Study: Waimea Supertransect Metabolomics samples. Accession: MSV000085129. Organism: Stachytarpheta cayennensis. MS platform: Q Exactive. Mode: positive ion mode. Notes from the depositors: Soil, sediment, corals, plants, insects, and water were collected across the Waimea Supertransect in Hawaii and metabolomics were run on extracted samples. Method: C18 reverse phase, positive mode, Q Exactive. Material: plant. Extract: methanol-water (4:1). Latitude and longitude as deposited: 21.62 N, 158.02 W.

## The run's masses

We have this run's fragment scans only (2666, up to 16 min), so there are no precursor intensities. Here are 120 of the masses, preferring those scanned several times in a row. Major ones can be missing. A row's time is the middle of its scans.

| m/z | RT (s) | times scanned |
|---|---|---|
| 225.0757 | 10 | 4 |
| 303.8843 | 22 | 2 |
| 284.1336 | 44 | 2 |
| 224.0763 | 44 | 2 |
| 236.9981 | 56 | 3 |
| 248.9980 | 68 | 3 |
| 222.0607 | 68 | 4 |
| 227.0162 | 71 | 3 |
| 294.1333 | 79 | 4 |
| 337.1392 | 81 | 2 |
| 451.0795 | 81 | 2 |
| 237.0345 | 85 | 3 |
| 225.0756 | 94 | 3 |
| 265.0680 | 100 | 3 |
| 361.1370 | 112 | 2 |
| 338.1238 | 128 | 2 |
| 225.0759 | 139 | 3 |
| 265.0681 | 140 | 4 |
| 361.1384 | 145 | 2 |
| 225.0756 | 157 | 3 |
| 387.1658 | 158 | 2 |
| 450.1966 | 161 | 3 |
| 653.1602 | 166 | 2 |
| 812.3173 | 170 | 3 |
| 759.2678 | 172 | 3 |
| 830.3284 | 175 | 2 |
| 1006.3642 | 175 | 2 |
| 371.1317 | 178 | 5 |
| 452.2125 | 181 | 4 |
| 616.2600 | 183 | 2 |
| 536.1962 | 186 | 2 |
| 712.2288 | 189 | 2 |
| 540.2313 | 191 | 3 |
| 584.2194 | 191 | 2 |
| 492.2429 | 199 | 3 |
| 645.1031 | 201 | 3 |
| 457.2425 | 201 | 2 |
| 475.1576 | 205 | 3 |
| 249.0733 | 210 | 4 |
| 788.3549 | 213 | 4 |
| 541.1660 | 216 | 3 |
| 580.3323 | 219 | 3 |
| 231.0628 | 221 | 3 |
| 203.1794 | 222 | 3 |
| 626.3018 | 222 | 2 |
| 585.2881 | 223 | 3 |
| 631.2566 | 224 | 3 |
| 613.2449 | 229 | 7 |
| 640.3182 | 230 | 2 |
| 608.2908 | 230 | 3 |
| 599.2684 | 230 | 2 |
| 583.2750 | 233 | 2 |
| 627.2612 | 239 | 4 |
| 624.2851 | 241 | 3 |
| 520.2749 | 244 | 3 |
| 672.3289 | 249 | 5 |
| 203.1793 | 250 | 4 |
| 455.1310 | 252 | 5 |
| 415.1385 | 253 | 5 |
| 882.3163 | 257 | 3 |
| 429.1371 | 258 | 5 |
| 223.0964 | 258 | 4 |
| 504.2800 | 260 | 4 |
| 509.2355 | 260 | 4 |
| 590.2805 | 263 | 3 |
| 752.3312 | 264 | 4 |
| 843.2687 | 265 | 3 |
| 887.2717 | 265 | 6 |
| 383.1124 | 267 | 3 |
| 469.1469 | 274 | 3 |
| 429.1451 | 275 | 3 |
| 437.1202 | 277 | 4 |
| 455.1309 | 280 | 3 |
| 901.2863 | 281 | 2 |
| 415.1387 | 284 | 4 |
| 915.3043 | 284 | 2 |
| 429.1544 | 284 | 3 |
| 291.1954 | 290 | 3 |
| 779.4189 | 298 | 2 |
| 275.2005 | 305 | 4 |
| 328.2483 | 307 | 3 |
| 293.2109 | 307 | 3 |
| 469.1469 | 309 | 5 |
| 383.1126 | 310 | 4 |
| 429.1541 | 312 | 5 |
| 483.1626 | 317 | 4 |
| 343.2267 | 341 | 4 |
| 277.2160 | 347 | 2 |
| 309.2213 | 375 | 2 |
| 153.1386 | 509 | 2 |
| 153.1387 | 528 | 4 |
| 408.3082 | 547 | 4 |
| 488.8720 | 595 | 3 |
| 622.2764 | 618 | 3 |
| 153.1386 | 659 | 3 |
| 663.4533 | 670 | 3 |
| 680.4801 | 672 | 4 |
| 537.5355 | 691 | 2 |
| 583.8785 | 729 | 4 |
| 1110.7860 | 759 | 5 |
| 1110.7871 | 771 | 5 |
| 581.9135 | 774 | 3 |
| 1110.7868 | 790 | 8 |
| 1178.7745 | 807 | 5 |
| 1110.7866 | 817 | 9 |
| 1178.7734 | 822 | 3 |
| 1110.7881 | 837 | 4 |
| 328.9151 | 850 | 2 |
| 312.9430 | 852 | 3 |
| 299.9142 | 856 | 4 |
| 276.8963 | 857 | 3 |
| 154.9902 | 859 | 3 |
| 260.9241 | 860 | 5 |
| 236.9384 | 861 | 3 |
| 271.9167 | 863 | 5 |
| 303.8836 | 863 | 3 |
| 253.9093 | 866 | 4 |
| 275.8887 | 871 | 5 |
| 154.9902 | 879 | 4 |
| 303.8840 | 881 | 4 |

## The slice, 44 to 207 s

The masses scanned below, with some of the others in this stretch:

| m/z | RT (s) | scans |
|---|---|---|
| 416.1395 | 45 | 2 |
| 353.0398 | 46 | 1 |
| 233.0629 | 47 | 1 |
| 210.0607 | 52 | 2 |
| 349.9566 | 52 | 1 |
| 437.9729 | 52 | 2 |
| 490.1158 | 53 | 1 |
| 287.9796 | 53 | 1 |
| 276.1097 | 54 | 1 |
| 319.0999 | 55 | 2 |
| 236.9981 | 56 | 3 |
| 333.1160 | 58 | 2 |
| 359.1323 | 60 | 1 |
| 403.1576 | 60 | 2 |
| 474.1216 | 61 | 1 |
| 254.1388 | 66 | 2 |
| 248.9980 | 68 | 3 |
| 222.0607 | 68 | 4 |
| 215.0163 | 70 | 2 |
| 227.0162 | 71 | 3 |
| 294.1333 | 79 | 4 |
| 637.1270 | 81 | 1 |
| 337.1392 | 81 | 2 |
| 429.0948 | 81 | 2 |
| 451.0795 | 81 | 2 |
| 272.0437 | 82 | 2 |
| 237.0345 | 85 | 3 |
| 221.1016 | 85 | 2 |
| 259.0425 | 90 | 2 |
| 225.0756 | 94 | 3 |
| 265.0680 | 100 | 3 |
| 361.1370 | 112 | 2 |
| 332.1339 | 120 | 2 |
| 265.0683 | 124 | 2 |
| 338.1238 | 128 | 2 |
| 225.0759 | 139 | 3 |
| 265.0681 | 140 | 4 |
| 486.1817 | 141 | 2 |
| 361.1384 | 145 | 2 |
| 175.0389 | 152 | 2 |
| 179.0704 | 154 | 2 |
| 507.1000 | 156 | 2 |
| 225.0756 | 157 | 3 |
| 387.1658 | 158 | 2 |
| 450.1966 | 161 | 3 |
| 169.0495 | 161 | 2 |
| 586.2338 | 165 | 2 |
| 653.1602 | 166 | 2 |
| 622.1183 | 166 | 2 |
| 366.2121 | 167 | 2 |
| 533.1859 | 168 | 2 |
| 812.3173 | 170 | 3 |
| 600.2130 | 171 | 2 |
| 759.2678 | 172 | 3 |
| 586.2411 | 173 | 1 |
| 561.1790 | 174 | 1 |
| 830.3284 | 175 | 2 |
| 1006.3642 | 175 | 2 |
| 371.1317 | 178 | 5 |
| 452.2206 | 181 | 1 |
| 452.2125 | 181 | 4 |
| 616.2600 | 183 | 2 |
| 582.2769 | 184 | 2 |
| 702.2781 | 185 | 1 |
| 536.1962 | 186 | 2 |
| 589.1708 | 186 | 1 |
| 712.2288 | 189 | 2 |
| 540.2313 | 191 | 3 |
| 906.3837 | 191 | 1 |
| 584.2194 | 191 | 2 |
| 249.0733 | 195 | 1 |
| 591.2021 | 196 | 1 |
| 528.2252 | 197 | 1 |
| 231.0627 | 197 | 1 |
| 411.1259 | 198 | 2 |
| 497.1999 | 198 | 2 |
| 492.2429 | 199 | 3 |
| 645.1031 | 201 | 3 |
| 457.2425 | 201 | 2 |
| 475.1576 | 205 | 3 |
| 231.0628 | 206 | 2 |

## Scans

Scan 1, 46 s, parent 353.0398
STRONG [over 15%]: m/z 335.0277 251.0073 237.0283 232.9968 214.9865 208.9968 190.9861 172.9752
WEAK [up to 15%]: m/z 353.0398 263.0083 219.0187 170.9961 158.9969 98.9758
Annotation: Reads as metal adduct ion. (p = 0.87)

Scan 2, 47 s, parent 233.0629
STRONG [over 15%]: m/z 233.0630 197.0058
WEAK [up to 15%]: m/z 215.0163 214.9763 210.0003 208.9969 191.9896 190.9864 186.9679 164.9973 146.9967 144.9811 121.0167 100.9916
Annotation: Reads as metal adduct ion. (p = 0.55)

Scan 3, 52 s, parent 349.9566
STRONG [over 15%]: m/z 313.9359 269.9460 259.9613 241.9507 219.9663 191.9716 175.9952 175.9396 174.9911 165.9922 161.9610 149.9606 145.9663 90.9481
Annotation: Reads as inorganic or metal-containing ion. (p = 0.80)

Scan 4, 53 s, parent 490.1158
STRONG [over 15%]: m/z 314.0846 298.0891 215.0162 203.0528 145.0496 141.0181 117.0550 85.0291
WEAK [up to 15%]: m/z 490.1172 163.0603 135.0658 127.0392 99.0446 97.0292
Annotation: Ion formula probably C17H25NNaO14+. This ion alone may not settle the call. (p = 0.52).
Peak assignments: 85.0291 C4H5O2+; 97.0292 C5H5O2+; 99.0446 C5H7O2+; 117.0550 C5H9O3+; 127.0392 C6H7O3+; 135.0658 C5H11O4+; 141.0181 C6H5O4+; 145.0496 C6H9O4+; 163.0603 C6H11O5+; 203.0528 C6H12NaO6+; 215.0162 C6H8NaO7+; 314.0846 C11H17NNaO8+; 490.1172 C17H25NNaO14+ (precursor)

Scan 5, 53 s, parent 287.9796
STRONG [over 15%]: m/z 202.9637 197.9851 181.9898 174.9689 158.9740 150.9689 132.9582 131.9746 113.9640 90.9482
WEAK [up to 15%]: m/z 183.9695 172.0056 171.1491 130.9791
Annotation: Reads as inorganic or metal-containing ion. (p = 0.80)

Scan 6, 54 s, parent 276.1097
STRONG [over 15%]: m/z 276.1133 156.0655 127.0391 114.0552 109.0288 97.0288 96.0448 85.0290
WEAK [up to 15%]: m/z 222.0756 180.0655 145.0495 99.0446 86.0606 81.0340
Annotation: Low-mass fragments fit 156.0655 C7H10NO3+, 127.0391 C6H7O3+, 114.0552 C5H8NO2+, 109.0288 C6H5O2+, 99.0446 C5H7O2+, 97.0288 C5H5O2+, 96.0448 C5H6NO+, 86.0606 C4H8NO+, 85.0290 C4H5O2+, 81.0340 C5H5O+. Formula: undetermined. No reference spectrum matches.

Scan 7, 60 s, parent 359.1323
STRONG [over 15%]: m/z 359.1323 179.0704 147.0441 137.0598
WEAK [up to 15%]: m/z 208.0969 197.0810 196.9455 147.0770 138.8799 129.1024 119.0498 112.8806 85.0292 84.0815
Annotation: Likely formula C16H22O9 ([M+H]+, ion C16H23O9+). (p = 0.78).
Peak assignments: 85.0292 C4H5O2+; 119.0498 C8H7O+; 137.0598 C8H9O2+; 147.0441 C9H7O2+; 179.0704 C10H11O3+; 197.0810 C10H13O4+; 359.1323 C16H23O9+ (precursor)

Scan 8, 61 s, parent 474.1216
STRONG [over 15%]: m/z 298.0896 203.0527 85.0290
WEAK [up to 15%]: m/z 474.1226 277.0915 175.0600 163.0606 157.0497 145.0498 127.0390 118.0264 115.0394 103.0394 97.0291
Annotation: Losses from the precursor: C6H8O6 to 298.0896. Formula candidates: C23H24NO8S+, score 0.83. Under C23H24NO8S+: peaks explained: 298.0896 C17H16NO2S+, 277.0915 C11H17O8+, 203.0527 C12H11OS+, 175.0600 C7H11O5+, 163.0606 C6H11O5+, 145.0498 C6H9O4+, 127.0390 C6H7O3+, 115.0394 C5H7O3+, 103.0394 C4H7O3+, 97.0291 C5H5O2+, 85.0290 C4H5O2+. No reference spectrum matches.

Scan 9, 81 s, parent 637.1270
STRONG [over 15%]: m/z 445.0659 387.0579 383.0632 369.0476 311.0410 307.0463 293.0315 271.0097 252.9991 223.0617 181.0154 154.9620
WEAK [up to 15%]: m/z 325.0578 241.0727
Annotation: Formula: undetermined. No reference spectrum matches.

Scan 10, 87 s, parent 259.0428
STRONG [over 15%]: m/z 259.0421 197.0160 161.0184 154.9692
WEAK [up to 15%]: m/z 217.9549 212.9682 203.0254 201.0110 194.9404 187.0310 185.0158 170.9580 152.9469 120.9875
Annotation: Reads as inorganic or metal-containing ion. (p = 0.80)

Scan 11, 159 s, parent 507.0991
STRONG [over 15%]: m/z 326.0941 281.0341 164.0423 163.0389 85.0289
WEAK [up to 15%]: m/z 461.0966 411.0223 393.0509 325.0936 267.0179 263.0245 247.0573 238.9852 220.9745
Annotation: Low-mass fragments fit 85.0289 C4H5O2+. Formula: undetermined. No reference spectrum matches.

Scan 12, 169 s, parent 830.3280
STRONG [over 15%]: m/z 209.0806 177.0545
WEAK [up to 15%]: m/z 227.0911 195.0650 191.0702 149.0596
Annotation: Likely formula C17H26O11 ([2M+NH4]+, ion C34H56NO22+). (p = 0.89). Class: Prenol lipids. This ion alone may not settle the call.
Peak assignments: 149.0596 C9H9O2+; 177.0545 C10H9O3+; 195.0650 C10H11O4+; 209.0806 C11H13O4+

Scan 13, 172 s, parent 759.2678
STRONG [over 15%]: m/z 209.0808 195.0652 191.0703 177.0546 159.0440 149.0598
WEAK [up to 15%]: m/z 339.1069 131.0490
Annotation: Formula candidates: C38H47O14S+, score 0.59; C34H47O19+, score 0.14. If right, neutral C38H46O14S, [M+H]+. Under C38H47O14S+: assigned ions: 209.0808 C11H13O4+, 195.0652 C10H11O4+, 191.0703 C11H11O3+, 177.0546 C10H9O3+, 159.0440 C10H7O2+, 149.0598 C9H9O2+. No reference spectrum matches.

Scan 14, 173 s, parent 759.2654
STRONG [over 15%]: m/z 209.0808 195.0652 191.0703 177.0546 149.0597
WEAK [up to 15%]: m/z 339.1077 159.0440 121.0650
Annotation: Formula candidates: C41H43O14+, score 0.63; C29H47N2O21+, score 0.17. If right, neutral C41H42O14, [M+H]+. Under C41H43O14+: fragment formulas: 209.0808 C11H13O4+, 195.0652 C10H11O4+, 191.0703 C11H11O3+, 177.0546 C10H9O3+, 159.0440 C10H7O2+, 149.0597 C9H9O2+. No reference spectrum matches.

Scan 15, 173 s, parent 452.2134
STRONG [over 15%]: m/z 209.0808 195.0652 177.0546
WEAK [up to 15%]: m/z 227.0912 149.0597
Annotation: [M+NH4]+ of C19H30O11; a weak lead is 7-O-Ethylmorroniside, CCOC1CC2C(C(=O)OC)=COC(OC3OC(CO)C(O)C(O)C3O)C2C(C)O1 or something close to it. (p = 0.51). Class: Prenol lipids.
Peak assignments: 149.0597 C9H9O2+; 177.0546 C10H9O3+; 195.0652 C10H11O4+; 209.0808 C11H13O4+
Chance of each structure for C19H30O11 [M+NH4]+: 7-O-Ethylmorroniside, CCOC1CC2C(C(=O)OC)=COC(OC3OC(CO)C(O)C(O)C3O)C2C(C)O1 (36%); Secologanin dimethyl acetal, C=CC1C(OC2OC(CO)C(O)C(O)C2O)OC=C(C(=O)OC)C1CC(OC)OC (4%); CCOC1CC(C)(O)C2C(OC3OC(CO)C(O)C(O)C3O)OC=C(C(=O)OC)C12 (in silico) (4%); CCOC1(C)CC(O)C2C(C(=O)OC)=COC(OC3OC(CO)C(O)C(O)C3O)C21 (in silico) (3%); something else (53%)

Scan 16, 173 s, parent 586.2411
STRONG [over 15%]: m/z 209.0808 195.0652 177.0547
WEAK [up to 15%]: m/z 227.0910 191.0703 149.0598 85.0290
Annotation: Ion formula probably C32H35F3NO6+. (p = 0.61).
Peak assignments: 149.0598 C9H9O2+; 177.0547 C10H9O3+; 191.0703 C11H11O3+; 195.0652 C10H11O4+; 209.0808 C11H13O4+

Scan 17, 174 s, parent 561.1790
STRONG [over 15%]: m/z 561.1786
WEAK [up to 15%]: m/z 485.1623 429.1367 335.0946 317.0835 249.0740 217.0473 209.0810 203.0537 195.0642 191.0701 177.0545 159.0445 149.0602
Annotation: Likely formula C22H34O15 ([M+Na]+, ion C22H34NaO15+). (p = 0.84). Class: Prenol lipids. This ion alone may not settle the call.
Peak assignments: 149.0602 C9H9O2+; 159.0445 C10H7O2+; 177.0545 C10H9O3+; 191.0701 C11H11O3+; 203.0537 C6H12NaO6+; 209.0810 C11H13O4+; 217.0473 C10H10NaO4+; 249.0740 C11H14NaO5+; 335.0946 C11H20NaO10+; 429.1367 C17H26NaO11+; 485.1623 C20H30NaO12+ (C2H4O3 lost); 561.1786 C22H34NaO15+ (precursor)

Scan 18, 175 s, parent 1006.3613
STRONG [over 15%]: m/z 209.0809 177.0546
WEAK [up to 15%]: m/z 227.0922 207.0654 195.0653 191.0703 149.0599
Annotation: Ion formula probably C40H64NO28+. This ion alone may not settle the call. (p = 0.69).
Peak assignments: 149.0599 C9H9O2+; 177.0546 C10H9O3+; 191.0703 C11H11O3+; 195.0653 C10H11O4+; 207.0654 C11H11O4+; 209.0809 C11H13O4+

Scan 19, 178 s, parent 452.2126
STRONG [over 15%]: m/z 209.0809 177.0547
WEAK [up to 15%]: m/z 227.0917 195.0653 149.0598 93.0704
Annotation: [M+NH4]+ of C19H30O11; a weak lead is 7-O-Ethylmorroniside, CCOC1CC2C(C(=O)OC)=COC(OC3OC(CO)C(O)C(O)C3O)C2C(C)O1 or something close to it. (p = 0.51). Class: Prenol lipids.
Peak assignments: 149.0598 C9H9O2+; 177.0547 C10H9O3+; 195.0653 C10H11O4+; 209.0809 C11H13O4+
Chance of each structure for C19H30O11 [M+NH4]+: 7-O-Ethylmorroniside, CCOC1CC2C(C(=O)OC)=COC(OC3OC(CO)C(O)C(O)C3O)C2C(C)O1 (36%); Secologanin dimethyl acetal, C=CC1C(OC2OC(CO)C(O)C(O)C2O)OC=C(C(=O)OC)C1CC(OC)OC (4%); CCOC1CC(C)(O)C2C(OC3OC(CO)C(O)C(O)C3O)OC=C(C(=O)OC)C12 (in silico) (4%); CCOC1(C)CC(O)C2C(C(=O)OC)=COC(OC3OC(CO)C(O)C(O)C3O)C21 (in silico) (3%); something else (53%)

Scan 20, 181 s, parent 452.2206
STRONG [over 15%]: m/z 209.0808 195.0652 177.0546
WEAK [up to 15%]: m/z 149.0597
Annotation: Formula candidates: C22H34N3O5S+, score 0.15. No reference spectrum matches.

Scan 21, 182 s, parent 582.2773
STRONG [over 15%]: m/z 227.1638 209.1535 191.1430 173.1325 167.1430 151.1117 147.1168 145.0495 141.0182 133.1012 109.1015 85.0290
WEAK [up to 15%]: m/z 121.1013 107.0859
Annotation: Likely formula C25H40O14 ([M+NH4]+, ion C25H44NO14+). (p = 0.85).
Peak assignments: 85.0290 C4H5O2+; 107.0859 C8H11+; 109.1015 C8H13+; 121.1013 C9H13+; 133.1012 C10H13+; 141.0182 C6H5O4+; 145.0495 C6H9O4+; 147.1168 C11H15+; 151.1117 C10H15O+; 167.1430 C11H19O+; 173.1325 C13H17+; 191.1430 C13H19O+; 209.1535 C13H21O2+; 227.1638 C13H23O3+

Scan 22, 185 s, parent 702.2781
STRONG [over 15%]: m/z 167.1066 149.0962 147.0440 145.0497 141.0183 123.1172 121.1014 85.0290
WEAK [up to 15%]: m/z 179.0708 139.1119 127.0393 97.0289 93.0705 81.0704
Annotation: Formula candidates: C32H48NO14S+, score 0.66. If right, neutral C32H44O14S, [M+NH4]+. Under C32H48NO14S+: assigned ions: 179.0708 C10H11O3+, 167.1066 C10H15O2+, 149.0962 C10H13O+, 147.0440 C9H7O2+, 145.0497 C6H9O4+, 141.0183 C6H5O4+, 139.1119 C9H15O+, 127.0393 C6H7O3+, 123.1172 C9H15+, 121.1014 C9H13+, 97.0289 C5H5O2+, 93.0705 C7H9+, 85.0290 C4H5O2+, 81.0704 C6H9+. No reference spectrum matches.

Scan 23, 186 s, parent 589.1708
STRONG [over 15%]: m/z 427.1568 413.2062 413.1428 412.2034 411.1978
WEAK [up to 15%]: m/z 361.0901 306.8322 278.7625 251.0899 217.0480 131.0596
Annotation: Formula candidates: C30H31ClN2NaO7+, score 0.12. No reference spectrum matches.

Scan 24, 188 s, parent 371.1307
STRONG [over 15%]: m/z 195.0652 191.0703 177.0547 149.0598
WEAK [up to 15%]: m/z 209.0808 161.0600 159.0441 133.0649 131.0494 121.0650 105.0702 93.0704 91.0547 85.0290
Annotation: Low-mass fragments fit 93.0704 C7H9+. Formula candidates: C15H24NaO9+, score 0.39. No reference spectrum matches.

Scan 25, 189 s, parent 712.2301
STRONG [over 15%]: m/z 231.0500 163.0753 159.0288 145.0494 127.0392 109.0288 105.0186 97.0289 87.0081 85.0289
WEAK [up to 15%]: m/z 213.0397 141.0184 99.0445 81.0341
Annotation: Likely formula C28H38O20 ([M+NH4]+, ion C28H42NO20+). (p = 0.88).
Peak assignments: 81.0341 C5H5O+; 85.0289 C4H5O2+; 87.0081 C3H3O3+; 97.0289 C5H5O2+; 99.0445 C5H7O2+; 105.0186 C3H5O4+; 109.0288 C6H5O2+; 127.0392 C6H7O3+; 141.0184 C6H5O4+; 145.0494 C6H9O4+; 159.0288 C6H7O5+; 163.0753 C10H11O2+; 213.0397 C9H9O6+; 231.0500 C9H11O7+

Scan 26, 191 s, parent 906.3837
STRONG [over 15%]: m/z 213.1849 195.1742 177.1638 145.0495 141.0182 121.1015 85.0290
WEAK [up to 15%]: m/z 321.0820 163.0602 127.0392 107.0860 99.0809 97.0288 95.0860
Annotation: Low-mass fragments fit 127.0392 C6H7O3+, 121.1015 C9H13+, 107.0860 C8H11+, 97.0288 C5H5O2+, 95.0860 C7H11+, 85.0290 C4H5O2+. Formula: undetermined. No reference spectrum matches.

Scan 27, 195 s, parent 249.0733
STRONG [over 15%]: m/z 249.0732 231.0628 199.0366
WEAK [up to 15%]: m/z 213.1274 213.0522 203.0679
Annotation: [M+Na]+ of C11H14O5; best candidate, uncertain: Genipin, COC(=O)C1=COC(O)C2C(CO)=CCC12. (p = 0.58). Class: Prenol lipids.
Peak assignments: 203.0679 C10H12NaO3+ (CH2O2 lost); 231.0628 C11H12NaO4+ (H2O lost); 249.0732 C11H14NaO5+ (precursor)
Chance of each structure for C11H14O5 [M+Na]+: Genipin, COC(=O)C1=COC(O)C2C(CO)=CCC12 (58%); COC(=O)C1=C2CCC(C)=C2C(O)OC1O (7%); something else (35%)

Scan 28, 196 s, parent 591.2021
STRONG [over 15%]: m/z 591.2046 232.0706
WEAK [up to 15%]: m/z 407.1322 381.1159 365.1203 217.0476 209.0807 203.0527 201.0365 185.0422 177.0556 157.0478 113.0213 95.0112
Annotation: Likely formula C27H36O13 ([M+Na]+, ion C27H36NaO13+). (p = 0.92).
Peak assignments: 95.0112 C3H4NaO2+; 113.0213 C3H6NaO3+; 157.0478 C5H10NaO4+; 177.0556 C10H9O3+; 185.0422 C6H10NaO5+; 201.0365 C6H10NaO6+; 203.0527 C6H12NaO6+; 209.0807 C11H13O4+; 217.0476 C10H10NaO4+; 232.0706 C11H13NaO4+•; 365.1203 C16H22NaO8+; 381.1159 C16H22NaO9+; 407.1322 C18H24NaO9+; 591.2046 C27H36NaO13+ (precursor)
Chance of each structure for C27H36O13 [M+Na]+: Guaiacylglycerol beta-sinapyl ether 7-O-glucoside, COc1cc(C(OC2OC(CO)C(O)C(O)C2O)C(CO)Oc2c(OC)cc(C=CCO)cc2OC)ccc1O (11%); COc1cc(C(O)C(COC2OC(CO)C(O)C(O)C2O)Oc2c(OC)cc(C=CCO)cc2OC)ccc1O (7%); Citrusin B, COc1cc(C(O)C(CO)Oc2c(OC)cc(C=CCO)cc2OC)ccc1OC1OC(CO)C(O)C(O)C1O (6%); something else (76%)

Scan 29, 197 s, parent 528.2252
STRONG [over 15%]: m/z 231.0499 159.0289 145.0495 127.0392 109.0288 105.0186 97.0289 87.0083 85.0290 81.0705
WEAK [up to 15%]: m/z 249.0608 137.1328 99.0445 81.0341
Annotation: Low-mass fragments fit 137.1328 C10H17+, 127.0392 C6H7O3+, 109.0288 C6H5O2+, 105.0186 C3H5O4+, 99.0445 C5H7O2+, 97.0289 C5H5O2+, 87.0083 C3H3O3+, 85.0290 C4H5O2+, 81.0705 C6H9+, 81.0341 C5H5O+. Formula candidates: C25H38NO9S+, score 0.40. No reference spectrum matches.

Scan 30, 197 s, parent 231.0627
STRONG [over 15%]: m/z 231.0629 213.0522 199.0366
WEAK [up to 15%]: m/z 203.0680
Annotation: Ion formula probably C11H12NaO4+. (p = 0.67).
Peak assignments: 199.0366 C10H8NaO3+ (CH4O lost); 203.0680 C10H12NaO3+ (CO lost); 213.0522 C11H10NaO3+ (H2O lost); 231.0629 C11H12NaO4+ (precursor)

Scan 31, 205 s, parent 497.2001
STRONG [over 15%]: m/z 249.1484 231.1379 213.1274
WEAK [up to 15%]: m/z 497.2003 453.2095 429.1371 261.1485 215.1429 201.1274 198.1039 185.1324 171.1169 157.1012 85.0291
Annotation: Likely formula C22H34O11 ([M+Na]+, ion C22H34NaO11+). This ion alone may not settle the call. (p = 0.89).
Peak assignments: 85.0291 C4H5O2+; 157.1012 C12H13+; 171.1169 C13H15+; 185.1324 C14H17+; 198.1039 C14H14O+•; 201.1274 C14H17O+; 213.1274 C15H17O+; 215.1429 C15H19O+; 231.1379 C15H19O2+; 249.1484 C15H21O3+; 261.1485 C16H21O3+; 429.1371 C17H26NaO11+ (C5H8 lost); 453.2095 C21H34NaO9+ (CO2 lost); 497.2003 C22H34NaO11+ (precursor)

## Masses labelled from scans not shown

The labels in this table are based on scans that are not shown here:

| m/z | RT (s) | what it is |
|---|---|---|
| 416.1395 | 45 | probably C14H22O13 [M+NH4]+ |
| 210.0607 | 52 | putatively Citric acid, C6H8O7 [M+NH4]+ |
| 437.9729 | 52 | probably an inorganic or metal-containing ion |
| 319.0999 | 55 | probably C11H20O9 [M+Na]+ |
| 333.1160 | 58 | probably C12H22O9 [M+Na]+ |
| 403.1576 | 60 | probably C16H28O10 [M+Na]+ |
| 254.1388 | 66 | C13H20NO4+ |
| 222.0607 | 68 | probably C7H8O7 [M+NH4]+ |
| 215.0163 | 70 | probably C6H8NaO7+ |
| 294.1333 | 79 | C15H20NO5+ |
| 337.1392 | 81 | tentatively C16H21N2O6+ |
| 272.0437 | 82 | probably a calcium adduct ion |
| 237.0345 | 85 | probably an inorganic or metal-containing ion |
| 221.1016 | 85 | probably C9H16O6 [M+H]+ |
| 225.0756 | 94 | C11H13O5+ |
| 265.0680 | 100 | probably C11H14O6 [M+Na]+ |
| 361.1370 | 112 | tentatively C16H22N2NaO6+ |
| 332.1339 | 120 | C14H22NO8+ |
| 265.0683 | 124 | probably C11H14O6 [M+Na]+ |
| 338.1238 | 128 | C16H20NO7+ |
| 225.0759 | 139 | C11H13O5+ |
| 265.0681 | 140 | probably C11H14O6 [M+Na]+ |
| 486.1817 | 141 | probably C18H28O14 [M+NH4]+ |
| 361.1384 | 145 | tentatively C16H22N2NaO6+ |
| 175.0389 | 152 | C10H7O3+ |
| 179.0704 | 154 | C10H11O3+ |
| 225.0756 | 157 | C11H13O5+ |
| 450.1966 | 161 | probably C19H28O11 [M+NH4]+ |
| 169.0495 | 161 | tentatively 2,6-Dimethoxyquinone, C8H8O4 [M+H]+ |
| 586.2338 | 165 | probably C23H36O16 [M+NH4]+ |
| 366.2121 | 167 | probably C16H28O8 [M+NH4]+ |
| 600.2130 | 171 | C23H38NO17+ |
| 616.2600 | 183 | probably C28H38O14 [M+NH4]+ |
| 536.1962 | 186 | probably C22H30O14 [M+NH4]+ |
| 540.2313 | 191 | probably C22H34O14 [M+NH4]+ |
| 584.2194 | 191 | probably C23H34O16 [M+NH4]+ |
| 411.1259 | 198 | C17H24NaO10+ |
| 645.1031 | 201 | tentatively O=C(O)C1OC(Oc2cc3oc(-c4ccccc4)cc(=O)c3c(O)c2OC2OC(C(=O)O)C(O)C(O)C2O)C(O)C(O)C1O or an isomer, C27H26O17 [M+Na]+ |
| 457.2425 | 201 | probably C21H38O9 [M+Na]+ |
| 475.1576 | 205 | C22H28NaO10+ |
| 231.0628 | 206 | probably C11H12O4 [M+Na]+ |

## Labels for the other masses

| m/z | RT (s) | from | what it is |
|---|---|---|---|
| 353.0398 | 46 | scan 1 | probably a metal adduct ion |
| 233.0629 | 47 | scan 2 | probably a metal adduct ion |
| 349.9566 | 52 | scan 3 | probably an inorganic or metal-containing ion |
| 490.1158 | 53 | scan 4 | tentatively C17H25NNaO14+ |
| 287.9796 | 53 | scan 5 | probably an inorganic or metal-containing ion |
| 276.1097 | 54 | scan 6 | unknown |
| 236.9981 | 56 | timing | probably [M+2Na-H]+ of the molecule that gives 210.0607 (putatively Citric acid) |
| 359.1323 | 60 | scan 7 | probably C16H22O9 [M+H]+ |
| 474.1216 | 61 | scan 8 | unknown |
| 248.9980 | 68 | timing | probably [M+2Na-H]+ of the molecule that gives 222.0607 (C7H8O7) |
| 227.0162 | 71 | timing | probably [M+Na]+ of the molecule that gives 222.0607 (C7H8O7) |
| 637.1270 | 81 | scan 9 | unknown |
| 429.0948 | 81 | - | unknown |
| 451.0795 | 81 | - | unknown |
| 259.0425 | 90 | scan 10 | probably an inorganic or metal-containing ion |
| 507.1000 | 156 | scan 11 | unknown |
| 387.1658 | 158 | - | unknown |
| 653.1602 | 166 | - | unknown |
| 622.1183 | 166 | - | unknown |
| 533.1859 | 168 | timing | probably [M+H-2H2O]+ of the molecule that gives 586.2338 (C23H36O16) |
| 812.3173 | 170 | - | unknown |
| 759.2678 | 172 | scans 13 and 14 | unknown |
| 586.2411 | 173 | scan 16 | tentatively C32H35F3NO6+ |
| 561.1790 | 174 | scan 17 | probably C22H34O15 [M+Na]+ |
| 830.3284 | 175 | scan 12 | probably C17H26O11 [2M+NH4]+ |
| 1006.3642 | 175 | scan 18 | tentatively C40H64NO28+ |
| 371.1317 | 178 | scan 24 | unknown |
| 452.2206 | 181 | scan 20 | unknown |
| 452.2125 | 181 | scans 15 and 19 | tentatively 7-O-Ethylmorroniside or an isomer, C19H30O11 [M+NH4]+ |
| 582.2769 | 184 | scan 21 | probably C25H40O14 [M+NH4]+ |
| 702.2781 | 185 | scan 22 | unknown |
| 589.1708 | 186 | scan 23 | unknown |
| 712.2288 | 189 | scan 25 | probably C28H38O20 [M+NH4]+ |
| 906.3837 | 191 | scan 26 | unknown |
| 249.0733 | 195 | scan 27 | tentatively Genipin, C11H14O5 [M+Na]+ |
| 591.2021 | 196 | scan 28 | probably C27H36O13 [M+Na]+ |
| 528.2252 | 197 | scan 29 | unknown |
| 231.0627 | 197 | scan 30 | tentatively C11H12NaO4+ |
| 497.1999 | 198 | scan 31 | probably C22H34O11 [M+Na]+ |
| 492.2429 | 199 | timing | probably [M+NH4]+ of the molecule that gives 497.1999 (C22H34O11) |

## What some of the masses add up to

- At 52 s, 2 masses probably come from one molecule, putatively Citric acid (C6H8O7): 210.0607 [M+NH4]+ and 236.9981 [M+2Na-H]+.
- At 68 s, 3 masses probably come from one molecule, C7H8O7: 222.0607 [M+NH4]+, 227.0162 [M+Na]+ and 248.9980 [M+2Na-H]+.
- At 165 s, 2 masses probably come from one molecule, C23H36O16: 586.2338 [M+NH4]+ and 533.1859 [M+H-2H2O]+.
- At 198 s, 2 masses probably come from one molecule, C22H34O11: 497.1999 [M+Na]+ and 492.2429 [M+NH4]+.